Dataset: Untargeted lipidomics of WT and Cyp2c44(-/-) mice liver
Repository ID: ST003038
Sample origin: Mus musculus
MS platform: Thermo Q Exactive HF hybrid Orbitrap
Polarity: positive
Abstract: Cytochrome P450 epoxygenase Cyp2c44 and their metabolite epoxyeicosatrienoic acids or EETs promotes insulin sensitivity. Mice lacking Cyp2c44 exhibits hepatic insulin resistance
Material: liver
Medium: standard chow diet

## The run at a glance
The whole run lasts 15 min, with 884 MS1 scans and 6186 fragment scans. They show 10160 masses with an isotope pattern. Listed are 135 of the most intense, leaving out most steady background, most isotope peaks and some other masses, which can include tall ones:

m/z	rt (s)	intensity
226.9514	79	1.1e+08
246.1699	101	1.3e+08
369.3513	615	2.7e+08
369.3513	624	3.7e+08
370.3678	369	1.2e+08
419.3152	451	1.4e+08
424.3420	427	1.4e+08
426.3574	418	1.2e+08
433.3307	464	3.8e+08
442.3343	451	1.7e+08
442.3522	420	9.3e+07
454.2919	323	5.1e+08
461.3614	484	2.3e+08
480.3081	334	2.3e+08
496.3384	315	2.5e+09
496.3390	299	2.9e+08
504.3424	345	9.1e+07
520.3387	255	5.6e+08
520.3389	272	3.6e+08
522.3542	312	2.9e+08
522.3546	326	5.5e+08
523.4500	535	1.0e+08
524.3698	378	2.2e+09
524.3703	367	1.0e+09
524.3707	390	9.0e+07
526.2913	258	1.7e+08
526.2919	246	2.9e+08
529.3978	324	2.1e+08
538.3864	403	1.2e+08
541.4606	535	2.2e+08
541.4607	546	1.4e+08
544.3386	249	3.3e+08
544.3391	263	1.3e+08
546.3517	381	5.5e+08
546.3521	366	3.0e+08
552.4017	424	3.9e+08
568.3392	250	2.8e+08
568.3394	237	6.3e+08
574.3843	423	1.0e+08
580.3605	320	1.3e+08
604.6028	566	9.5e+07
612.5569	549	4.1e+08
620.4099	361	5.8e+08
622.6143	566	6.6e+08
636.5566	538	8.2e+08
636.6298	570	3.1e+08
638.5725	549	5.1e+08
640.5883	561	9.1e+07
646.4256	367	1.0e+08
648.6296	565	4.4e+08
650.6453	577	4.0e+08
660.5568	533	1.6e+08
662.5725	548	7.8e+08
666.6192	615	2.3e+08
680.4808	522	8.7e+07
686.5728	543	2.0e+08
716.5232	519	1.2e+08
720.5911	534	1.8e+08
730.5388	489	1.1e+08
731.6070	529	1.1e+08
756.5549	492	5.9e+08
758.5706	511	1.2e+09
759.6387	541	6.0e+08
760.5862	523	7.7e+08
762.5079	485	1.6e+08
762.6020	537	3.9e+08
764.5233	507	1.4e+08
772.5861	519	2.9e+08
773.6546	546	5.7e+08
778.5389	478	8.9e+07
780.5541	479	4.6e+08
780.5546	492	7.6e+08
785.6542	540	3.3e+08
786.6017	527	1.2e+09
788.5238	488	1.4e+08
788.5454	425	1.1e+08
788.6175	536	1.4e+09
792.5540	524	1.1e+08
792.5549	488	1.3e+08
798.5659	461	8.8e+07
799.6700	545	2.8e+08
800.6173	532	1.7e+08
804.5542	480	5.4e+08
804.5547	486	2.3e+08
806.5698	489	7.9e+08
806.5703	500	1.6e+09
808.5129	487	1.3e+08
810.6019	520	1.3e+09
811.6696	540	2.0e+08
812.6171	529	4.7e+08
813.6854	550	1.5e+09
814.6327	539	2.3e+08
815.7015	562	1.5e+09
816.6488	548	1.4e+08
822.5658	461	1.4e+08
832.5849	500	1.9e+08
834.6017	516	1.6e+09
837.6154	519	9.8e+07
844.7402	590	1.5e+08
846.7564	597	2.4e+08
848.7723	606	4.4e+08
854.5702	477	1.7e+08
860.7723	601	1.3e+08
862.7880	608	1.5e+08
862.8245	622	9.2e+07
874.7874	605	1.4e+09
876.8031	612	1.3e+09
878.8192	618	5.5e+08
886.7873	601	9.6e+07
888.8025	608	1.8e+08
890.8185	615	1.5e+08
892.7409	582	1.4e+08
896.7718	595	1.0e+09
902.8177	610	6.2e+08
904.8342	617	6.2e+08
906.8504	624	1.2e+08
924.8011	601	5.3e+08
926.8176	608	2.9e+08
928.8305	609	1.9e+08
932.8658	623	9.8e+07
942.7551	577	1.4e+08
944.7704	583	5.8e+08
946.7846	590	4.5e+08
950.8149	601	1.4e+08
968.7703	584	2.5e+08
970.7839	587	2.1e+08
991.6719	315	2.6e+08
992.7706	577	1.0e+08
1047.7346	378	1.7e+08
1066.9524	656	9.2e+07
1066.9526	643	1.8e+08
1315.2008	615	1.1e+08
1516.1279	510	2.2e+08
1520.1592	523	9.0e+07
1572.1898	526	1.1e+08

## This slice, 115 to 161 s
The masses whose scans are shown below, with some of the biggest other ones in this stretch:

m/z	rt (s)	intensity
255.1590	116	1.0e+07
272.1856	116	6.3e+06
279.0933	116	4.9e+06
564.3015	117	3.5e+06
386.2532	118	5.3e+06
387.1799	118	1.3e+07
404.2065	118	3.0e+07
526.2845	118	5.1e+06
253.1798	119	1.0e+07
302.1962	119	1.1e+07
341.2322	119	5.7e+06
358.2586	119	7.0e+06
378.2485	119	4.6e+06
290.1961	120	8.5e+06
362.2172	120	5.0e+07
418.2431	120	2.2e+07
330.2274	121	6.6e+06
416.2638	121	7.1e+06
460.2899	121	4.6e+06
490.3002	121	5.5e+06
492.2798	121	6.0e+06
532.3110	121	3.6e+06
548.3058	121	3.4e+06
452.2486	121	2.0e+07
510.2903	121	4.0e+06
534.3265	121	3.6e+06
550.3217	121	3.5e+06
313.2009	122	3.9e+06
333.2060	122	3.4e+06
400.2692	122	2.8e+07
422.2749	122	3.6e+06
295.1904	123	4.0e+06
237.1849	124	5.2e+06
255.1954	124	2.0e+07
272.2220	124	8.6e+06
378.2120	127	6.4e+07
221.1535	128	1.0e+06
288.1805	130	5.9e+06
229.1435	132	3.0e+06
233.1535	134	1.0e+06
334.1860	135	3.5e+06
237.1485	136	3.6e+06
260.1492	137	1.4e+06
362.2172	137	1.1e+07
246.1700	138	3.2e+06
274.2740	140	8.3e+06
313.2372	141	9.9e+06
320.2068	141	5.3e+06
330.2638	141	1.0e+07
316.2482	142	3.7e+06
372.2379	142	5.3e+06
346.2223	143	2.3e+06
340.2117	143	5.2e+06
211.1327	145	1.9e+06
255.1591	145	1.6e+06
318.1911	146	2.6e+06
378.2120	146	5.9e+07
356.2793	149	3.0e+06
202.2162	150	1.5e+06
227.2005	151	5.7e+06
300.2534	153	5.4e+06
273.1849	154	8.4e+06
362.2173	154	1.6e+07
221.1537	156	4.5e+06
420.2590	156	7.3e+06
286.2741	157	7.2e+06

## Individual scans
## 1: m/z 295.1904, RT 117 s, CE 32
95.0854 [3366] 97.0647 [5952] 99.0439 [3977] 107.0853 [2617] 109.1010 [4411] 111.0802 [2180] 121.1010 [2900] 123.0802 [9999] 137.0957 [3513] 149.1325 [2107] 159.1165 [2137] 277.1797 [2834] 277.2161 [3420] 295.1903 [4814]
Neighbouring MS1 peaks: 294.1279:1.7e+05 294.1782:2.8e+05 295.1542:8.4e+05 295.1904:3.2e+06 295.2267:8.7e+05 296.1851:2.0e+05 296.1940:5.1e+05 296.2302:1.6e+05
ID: Fragments: 109.1010 C8H13+, 99.0439 C5H7O2+, 97.0647 C6H9O+. Ion formula C17H27O4+; adduct and structure open.

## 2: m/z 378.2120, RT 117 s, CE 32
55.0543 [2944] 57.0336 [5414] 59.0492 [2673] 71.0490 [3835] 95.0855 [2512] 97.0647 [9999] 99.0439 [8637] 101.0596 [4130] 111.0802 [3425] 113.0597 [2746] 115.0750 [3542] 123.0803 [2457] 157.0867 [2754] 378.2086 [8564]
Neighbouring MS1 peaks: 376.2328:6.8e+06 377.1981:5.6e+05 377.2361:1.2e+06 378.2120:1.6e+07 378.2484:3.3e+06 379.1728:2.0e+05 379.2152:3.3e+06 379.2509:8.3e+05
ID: Tentative formulas, best first: C17H32NO8+, score 0.71. Assuming C17H32NO8+: assigned product ions: 99.0439 C5H7O2+, 97.0647 C6H9O+, 57.0336 C3H5O+. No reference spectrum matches.

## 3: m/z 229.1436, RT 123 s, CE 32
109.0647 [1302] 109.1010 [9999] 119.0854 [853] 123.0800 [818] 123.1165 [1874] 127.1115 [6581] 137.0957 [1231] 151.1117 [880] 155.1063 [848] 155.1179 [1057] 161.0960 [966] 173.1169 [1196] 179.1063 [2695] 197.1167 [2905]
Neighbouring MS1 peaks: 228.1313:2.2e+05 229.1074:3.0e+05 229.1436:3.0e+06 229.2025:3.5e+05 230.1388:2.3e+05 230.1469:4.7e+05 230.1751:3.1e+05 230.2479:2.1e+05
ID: Peaks explained: 197.1167 C11H17O3+, 179.1063 C11H15O2+, 137.0957 C9H13O+, 127.1115 C8H15O+, 109.1010 C8H13+, 109.0647 C7H9O+. C12H21O4+; most likely C12H20O4 as [M+H]+. No structure assigned.

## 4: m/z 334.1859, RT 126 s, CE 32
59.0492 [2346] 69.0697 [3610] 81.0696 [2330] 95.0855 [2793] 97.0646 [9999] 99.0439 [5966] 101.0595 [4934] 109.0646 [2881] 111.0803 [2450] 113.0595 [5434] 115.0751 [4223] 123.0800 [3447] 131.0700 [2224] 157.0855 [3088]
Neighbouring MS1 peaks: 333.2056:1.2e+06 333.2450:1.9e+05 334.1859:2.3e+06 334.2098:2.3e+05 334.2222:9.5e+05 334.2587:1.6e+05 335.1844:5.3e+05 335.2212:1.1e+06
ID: Peaks explained: 113.0595 C6H9O2+, 101.0595 C5H9O2+, 99.0439 C5H7O2+, 97.0646 C6H9O+. C15H28NO7+; most likely C15H24O7 as [M+NH4]+. No structure assigned.

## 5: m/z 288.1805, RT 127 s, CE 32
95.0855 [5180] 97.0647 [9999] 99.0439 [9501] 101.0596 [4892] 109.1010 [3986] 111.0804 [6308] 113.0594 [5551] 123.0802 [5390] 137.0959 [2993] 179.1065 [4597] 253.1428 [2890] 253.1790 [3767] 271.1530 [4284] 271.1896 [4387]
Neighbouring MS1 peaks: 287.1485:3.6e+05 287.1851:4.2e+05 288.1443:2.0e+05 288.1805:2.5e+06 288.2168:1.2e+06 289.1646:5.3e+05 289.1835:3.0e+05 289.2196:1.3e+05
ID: Fragment formulas: 111.0804 C7H11O+, 99.0439 C5H7O2+, 97.0647 C6H9O+. Ion formula C14H26NO5+; adduct and structure open.

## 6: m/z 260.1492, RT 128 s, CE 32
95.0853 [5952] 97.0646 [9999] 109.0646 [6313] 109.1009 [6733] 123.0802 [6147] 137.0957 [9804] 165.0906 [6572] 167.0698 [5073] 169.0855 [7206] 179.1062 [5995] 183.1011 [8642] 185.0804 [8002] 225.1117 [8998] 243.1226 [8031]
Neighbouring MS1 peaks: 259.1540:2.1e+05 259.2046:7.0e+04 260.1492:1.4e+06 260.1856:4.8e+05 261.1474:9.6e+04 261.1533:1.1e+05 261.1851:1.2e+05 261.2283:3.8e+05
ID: Ion formula C12H22NO5+; adduct and structure open.

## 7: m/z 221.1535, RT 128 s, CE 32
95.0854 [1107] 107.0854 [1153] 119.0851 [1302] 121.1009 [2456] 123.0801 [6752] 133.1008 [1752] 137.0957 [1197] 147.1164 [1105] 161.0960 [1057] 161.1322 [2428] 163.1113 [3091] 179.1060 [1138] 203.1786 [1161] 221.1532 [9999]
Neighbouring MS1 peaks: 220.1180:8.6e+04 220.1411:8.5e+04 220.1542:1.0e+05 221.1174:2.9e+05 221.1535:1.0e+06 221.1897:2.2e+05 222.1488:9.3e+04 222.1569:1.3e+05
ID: Assigned ions: 163.1113 C11H15O+, 161.1322 C12H17+. Ion formula C14H21O2+; adduct and structure open.

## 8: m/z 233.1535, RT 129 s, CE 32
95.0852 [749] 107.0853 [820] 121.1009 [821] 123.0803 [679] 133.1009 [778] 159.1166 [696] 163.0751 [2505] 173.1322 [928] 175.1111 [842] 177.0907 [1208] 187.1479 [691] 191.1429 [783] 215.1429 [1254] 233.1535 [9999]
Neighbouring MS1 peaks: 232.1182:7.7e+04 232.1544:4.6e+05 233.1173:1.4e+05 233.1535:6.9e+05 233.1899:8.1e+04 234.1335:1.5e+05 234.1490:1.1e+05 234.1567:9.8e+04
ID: Fragments: 215.1429 C15H19O+, 177.0907 C11H13O2+, 163.0751 C10H11O2+. Ion formula C15H21O2+; adduct and structure open.

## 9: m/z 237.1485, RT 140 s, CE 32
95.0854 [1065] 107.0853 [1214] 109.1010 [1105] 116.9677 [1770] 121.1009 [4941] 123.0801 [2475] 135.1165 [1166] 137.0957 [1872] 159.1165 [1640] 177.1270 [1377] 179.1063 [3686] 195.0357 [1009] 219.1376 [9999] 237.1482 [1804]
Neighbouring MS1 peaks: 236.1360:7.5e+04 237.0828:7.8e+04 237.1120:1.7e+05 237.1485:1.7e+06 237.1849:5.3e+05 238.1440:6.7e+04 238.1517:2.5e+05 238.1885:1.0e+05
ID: Assigned product ions: 219.1376 C14H19O2+, 179.1063 C11H15O2+. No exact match. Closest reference: Walleminone, C=C1CC(O)C(O)C(C)C(=O)CC2C1CC2(C)C ([M+H]+ 253.1798), shifted by -16.0313 (-CH4). So [M+H]+ of C14H20O3. Treat the relationship as a lead only.

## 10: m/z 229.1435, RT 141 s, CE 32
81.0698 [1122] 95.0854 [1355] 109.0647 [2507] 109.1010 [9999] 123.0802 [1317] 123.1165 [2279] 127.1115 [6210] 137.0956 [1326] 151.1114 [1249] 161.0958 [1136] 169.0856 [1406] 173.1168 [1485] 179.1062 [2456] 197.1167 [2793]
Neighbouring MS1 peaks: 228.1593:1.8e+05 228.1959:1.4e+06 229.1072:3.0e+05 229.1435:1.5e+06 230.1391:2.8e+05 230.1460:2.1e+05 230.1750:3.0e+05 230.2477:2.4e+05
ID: Fragments: 197.1167 C11H17O3+, 127.1115 C8H15O+, 109.1010 C8H13+, 109.0647 C7H9O+. Ion formula C12H21O4+; adduct and structure open.

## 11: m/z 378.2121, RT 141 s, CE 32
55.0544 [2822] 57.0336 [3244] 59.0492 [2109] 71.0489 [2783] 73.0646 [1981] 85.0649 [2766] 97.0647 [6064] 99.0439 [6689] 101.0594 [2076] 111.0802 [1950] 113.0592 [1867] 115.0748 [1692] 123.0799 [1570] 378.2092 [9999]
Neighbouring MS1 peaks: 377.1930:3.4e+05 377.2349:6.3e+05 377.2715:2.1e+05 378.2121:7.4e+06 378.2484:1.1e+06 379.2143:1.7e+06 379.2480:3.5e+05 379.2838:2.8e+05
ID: Ion formula C17H32NO8+; adduct and structure open.
Possible structures for C17H28O8 [M+NH4]+ (probability):
C(OCC(COCC1CO1)(COCC1CO1)COCC1CO1)C1CO1, p=0.12
not listed, p=0.88

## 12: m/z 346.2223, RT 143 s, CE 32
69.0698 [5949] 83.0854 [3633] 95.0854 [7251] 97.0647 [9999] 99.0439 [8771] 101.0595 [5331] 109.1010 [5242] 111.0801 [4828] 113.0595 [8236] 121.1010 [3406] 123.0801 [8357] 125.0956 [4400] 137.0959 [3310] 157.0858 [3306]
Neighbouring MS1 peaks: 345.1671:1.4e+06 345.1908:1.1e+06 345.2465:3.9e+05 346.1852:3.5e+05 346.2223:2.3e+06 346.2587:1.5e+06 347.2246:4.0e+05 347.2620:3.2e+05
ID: Assigned product ions: 113.0595 C6H9O2+, 101.0595 C5H9O2+, 99.0439 C5H7O2+, 97.0647 C6H9O+, 95.0854 C7H11+, 69.0698 C5H9+. Ion formula C17H32NO6+; adduct and structure open.

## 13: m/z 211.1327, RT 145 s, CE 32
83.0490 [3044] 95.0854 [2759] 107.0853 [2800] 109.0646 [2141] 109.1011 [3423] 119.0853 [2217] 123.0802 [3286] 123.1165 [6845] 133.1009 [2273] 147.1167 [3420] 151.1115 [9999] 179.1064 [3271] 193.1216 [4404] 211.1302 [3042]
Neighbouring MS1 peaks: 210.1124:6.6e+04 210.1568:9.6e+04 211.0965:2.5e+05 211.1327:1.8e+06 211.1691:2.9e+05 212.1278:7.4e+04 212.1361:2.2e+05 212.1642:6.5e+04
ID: Ion formula C12H19O3+; adduct and structure open.

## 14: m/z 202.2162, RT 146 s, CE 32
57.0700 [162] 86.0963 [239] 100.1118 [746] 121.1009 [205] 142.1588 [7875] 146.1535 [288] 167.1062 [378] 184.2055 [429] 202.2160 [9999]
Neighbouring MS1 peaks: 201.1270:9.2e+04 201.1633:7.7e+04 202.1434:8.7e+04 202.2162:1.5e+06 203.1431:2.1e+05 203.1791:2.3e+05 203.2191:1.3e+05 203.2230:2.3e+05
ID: Assigned ions: 142.1588 C9H20N+, 100.1118 C6H14N+. C12H28NO+; most likely C12H27NO as [M+H]+. No structure assigned.
Possible structures for C12H27NO [M+H]+ (probability):
4-(dibutylamino)butan-2-ol, CCCCN(CCCC)CCC(C)O (in silico), p=0.16
not listed, p=0.84

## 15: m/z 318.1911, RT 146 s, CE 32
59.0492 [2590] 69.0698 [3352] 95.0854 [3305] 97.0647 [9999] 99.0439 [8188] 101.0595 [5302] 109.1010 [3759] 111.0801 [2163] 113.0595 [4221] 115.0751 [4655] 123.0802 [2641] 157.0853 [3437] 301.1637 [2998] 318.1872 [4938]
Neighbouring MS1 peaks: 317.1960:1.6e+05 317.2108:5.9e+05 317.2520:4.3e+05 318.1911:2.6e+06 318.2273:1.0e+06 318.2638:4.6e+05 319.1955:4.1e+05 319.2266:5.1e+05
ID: Assigned product ions: 101.0595 C5H9O2+, 99.0439 C5H7O2+, 97.0647 C6H9O+. Ion formula C15H28NO6+; adduct and structure open.

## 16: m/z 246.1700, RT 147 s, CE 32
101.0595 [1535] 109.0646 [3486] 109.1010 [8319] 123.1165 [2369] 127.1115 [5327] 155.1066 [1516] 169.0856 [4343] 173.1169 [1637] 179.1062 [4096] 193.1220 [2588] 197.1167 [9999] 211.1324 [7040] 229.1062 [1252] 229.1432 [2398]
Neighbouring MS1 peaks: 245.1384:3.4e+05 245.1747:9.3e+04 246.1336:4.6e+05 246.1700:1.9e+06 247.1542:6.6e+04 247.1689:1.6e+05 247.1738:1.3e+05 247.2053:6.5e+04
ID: Fragment formulas: 211.1324 C12H19O3+, 197.1167 C11H17O3+, 109.1010 C8H13+. Ion formula C12H24NO4+; adduct and structure open.

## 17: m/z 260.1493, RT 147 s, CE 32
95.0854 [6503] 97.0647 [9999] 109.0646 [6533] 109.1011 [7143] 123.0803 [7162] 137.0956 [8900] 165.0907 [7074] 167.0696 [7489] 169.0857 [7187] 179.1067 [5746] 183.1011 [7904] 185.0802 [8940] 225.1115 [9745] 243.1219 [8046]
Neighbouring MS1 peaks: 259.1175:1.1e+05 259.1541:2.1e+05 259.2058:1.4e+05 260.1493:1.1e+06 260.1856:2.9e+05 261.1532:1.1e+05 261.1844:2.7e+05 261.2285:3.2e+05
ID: Assigned ions: 225.1115 C12H17O4+, 97.0647 C6H9O+. Ion formula C12H22NO5+; adduct and structure open.

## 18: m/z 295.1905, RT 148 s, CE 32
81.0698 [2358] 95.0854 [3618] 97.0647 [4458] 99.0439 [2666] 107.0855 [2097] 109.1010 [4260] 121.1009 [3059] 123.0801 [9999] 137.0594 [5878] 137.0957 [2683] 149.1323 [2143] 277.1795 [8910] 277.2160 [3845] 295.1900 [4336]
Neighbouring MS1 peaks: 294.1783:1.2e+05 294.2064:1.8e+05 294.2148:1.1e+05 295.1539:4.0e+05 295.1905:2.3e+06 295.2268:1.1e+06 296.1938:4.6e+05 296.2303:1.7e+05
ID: Assigned ions: 277.1795 C17H25O3+, 137.0594 C8H9O2+, 97.0647 C6H9O+. Ion formula C17H27O4+; adduct and structure open.

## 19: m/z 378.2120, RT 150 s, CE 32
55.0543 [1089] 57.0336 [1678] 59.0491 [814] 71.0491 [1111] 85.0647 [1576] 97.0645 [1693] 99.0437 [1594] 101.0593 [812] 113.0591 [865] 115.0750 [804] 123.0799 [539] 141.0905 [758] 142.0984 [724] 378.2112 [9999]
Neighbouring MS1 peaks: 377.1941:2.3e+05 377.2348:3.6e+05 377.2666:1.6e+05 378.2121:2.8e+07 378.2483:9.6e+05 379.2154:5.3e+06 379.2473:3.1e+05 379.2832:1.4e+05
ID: Ion formula C17H32NO8+; adduct and structure open.
Possible structures for C17H28O8 [M+NH4]+ (probability):
C(OCC(COCC1CO1)(COCC1CO1)COCC1CO1)C1CO1, p=0.12
not listed, p=0.88

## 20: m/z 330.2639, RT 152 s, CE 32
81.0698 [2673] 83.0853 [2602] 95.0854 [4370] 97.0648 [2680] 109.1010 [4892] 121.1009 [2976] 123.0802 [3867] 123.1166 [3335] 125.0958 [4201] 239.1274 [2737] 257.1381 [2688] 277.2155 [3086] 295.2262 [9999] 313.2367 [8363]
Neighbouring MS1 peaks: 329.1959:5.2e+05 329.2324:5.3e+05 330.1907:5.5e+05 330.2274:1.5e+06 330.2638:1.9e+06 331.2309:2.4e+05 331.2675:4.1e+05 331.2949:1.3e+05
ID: Assigned ions: 313.2367 C18H33O4+, 295.2262 C18H31O3+, 277.2155 C18H29O2+, 125.0958 C8H13O+, 109.1010 C8H13+, 95.0854 C7H11+. C18H36NO4+; most likely C18H32O4 as [M+NH4]+. No structure assigned.

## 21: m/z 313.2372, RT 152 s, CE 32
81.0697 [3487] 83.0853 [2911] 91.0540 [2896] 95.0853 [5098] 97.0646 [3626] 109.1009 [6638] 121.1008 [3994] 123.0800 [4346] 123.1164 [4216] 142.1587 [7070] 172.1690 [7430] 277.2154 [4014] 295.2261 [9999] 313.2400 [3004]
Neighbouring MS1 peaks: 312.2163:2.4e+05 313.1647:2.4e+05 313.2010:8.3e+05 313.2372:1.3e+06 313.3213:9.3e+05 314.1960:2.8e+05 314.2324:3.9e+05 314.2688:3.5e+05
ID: Comes out with scan 20, and the two masses fit one molecule, C18H32O4, as [M+NH4]+ there and [M+H]+ here. That would make the ion C18H33O4+.

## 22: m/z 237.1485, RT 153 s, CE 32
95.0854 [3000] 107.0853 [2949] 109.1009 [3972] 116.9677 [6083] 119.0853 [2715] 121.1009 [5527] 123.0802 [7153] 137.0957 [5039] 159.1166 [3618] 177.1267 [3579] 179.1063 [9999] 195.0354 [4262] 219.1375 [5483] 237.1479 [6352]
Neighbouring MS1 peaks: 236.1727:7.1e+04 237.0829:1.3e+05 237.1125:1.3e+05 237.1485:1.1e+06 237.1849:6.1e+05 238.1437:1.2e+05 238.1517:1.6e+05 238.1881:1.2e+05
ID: Assigned product ions: 219.1375 C14H19O2+, 179.1063 C11H15O2+, 137.0957 C9H13O+, 109.1009 C8H13+. Ion formula C14H21O3+; adduct and structure open.
Possible structures for C14H20O3 [M+H]+ (probability):
CC(=O)C=C(C)C12OOC(C=C1C)CC2(C)C, p=0.23
not listed, p=0.77

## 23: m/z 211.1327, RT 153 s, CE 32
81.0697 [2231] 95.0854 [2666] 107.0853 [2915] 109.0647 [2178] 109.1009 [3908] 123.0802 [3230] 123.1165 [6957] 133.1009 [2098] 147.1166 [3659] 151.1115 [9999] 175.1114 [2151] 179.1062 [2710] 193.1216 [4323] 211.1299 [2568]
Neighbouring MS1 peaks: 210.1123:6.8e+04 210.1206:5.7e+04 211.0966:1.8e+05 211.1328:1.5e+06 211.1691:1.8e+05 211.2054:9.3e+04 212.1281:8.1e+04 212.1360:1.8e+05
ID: Assigned ions: 193.1216 C12H17O2+, 151.1115 C10H15O+, 147.1166 C11H15+, 109.1009 C8H13+, 107.0853 C8H11+, 95.0854 C7H11+. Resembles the [M+H-H2O]+ spectrum of 2-(6-hydroxy-6-methyloctyl)-2H-furan-5-one (CCC(C)(O)CCCCCC1C=CC(=O)O1, m/z 209.1536); the precursor differs by +O -CH2. That gives C12H19O3+. The link is tentative.

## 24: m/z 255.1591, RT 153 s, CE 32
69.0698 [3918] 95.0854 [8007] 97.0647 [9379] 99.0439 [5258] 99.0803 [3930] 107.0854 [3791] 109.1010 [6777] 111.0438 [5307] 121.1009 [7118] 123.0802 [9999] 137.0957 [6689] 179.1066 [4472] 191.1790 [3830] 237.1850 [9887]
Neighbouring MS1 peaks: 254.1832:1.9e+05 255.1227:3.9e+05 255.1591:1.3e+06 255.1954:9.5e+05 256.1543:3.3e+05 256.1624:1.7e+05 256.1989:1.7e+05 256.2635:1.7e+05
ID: Fragments: 137.0957 C9H13O+, 111.0438 C6H7O2+, 109.1010 C8H13+, 99.0439 C5H7O2+, 97.0647 C6H9O+, 95.0854 C7H11+. Ion formula C14H23O4+; adduct and structure open.

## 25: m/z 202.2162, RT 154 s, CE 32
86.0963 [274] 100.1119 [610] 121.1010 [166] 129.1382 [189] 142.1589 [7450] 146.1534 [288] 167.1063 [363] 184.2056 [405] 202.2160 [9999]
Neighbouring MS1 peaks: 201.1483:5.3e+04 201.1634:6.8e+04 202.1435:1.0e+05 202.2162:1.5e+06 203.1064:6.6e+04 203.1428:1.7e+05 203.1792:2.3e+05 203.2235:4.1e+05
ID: Fragment formulas: 184.2056 C12H26N+, 142.1589 C9H20N+, 100.1119 C6H14N+. C12H28NO+; most likely C12H27NO as [M+H]+. No structure assigned.
Possible structures for C12H27NO [M+H]+ (probability):
4-(dibutylamino)butan-2-ol, CCCCN(CCCC)CCC(C)O (in silico), p=0.16
not listed, p=0.84

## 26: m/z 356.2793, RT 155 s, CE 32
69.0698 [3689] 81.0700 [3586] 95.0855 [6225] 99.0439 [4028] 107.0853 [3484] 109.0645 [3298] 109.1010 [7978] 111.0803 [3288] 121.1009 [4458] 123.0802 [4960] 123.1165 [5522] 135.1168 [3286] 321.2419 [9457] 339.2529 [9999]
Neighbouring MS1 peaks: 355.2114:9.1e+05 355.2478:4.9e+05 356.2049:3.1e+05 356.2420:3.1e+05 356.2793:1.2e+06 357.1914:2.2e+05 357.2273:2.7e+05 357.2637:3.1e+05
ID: Peaks explained: 339.2529 C20H35O4+, 321.2419 C20H33O3+. Ion formula C20H38NO4+; adduct and structure open.

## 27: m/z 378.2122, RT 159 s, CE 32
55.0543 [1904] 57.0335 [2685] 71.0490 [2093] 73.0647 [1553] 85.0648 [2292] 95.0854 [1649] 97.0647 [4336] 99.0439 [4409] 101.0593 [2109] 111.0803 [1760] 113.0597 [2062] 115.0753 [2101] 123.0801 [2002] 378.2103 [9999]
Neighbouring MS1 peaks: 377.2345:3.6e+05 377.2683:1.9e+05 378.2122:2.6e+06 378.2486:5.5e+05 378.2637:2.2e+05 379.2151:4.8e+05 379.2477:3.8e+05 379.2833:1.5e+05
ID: Assigned product ions: 115.0753 C6H11O2+, 101.0593 C5H9O2+, 99.0439 C5H7O2+, 97.0647 C6H9O+, 85.0648 C5H9O+, 57.0335 C3H5O+. Ion formula C17H32NO8+; adduct and structure open.
Possible structures for C17H28O8 [M+NH4]+ (probability):
C(OCC(COCC1CO1)(COCC1CO1)COCC1CO1)C1CO1, p=0.12
not listed, p=0.88

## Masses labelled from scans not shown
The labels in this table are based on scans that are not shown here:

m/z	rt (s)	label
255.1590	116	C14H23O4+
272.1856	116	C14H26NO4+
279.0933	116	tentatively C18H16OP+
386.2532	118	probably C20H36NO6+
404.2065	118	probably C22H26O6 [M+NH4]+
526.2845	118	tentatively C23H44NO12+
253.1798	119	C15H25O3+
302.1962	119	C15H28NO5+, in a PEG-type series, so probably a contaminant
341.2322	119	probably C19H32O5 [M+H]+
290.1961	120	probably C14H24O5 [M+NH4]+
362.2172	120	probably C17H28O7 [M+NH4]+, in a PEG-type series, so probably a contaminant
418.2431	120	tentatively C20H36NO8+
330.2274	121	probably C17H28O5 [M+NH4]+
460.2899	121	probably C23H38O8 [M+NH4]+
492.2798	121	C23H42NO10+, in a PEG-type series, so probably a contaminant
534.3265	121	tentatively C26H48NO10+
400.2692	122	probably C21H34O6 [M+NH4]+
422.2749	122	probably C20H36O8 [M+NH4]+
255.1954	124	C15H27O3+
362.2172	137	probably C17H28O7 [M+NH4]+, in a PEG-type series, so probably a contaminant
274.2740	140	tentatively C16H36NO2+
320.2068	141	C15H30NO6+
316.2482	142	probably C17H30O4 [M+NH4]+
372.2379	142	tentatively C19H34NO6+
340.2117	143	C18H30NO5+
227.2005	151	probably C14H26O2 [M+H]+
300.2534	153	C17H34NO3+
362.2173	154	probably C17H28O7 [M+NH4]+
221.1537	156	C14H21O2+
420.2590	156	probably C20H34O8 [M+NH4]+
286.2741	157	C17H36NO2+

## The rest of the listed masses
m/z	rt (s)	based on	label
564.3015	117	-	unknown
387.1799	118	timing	probably [M+H]+ of the molecule that gives 404.2065 (C22H26O6)
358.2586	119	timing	probably [M+NH4]+ of the molecule that gives 341.2322 (C19H32O5)
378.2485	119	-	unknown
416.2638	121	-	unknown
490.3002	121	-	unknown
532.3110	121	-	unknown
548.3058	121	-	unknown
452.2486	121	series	likely a PEG-type polymer or detergent, one of a series with steps of C2H4O
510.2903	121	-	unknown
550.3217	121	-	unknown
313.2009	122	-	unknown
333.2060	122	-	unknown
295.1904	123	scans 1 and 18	C17H27O4+
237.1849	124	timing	probably [M+H-H2O]+ of the molecule that gives 255.1954 (C15H26O3)
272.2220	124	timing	probably [M+NH4]+ of the molecule that gives 255.1954 (C15H26O3)
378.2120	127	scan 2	unknown
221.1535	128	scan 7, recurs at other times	C14H21O2+ (perhaps background, or a peak's tail)
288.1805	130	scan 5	C14H26NO5+
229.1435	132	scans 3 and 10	probably C12H20O4 [M+H]+
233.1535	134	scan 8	C15H21O2+
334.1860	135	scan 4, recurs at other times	probably C15H24O7 [M+NH4]+ (perhaps background, or a peak's tail)
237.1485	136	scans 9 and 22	probably C14H20O3 [M+H]+
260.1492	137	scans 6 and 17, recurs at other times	C12H22NO5+ (perhaps background, or a peak's tail)
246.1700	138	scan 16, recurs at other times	C12H24NO4+ (perhaps background, or a peak's tail)
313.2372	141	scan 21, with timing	probably [M+H]+ of the molecule that gives 330.2638 (C18H32O4)
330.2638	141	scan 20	probably C18H32O4 [M+NH4]+
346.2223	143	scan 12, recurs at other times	C17H32NO6+ (perhaps background, or a peak's tail)
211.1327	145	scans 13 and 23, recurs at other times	C12H19O3+ (perhaps background, or a peak's tail)
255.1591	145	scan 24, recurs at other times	C14H23O4+ (perhaps background, or a peak's tail)
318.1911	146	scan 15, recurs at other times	C15H28NO6+ (perhaps background, or a peak's tail)
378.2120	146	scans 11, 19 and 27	C17H32NO8+
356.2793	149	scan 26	C20H38NO4+
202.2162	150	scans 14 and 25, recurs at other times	probably C12H27NO [M+H]+ (perhaps background, or a peak's tail)
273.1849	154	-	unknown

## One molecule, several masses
- At 118 s, 2 masses probably come from one molecule, C22H26O6: 404.2065 [M+NH4]+ and 387.1799 [M+H]+.
- At 119 s, 2 masses probably come from one molecule, C19H32O5: 341.2322 [M+H]+ and 358.2586 [M+NH4]+.
- At 124 s, 3 masses probably come from one molecule, C15H26O3: 255.1954 [M+H]+, 272.2220 [M+NH4]+ and 237.1849 [M+H-H2O]+.
- At 141 s, 2 masses probably come from one molecule, C18H32O4: 330.2638 [M+NH4]+ and 313.2372 [M+H]+.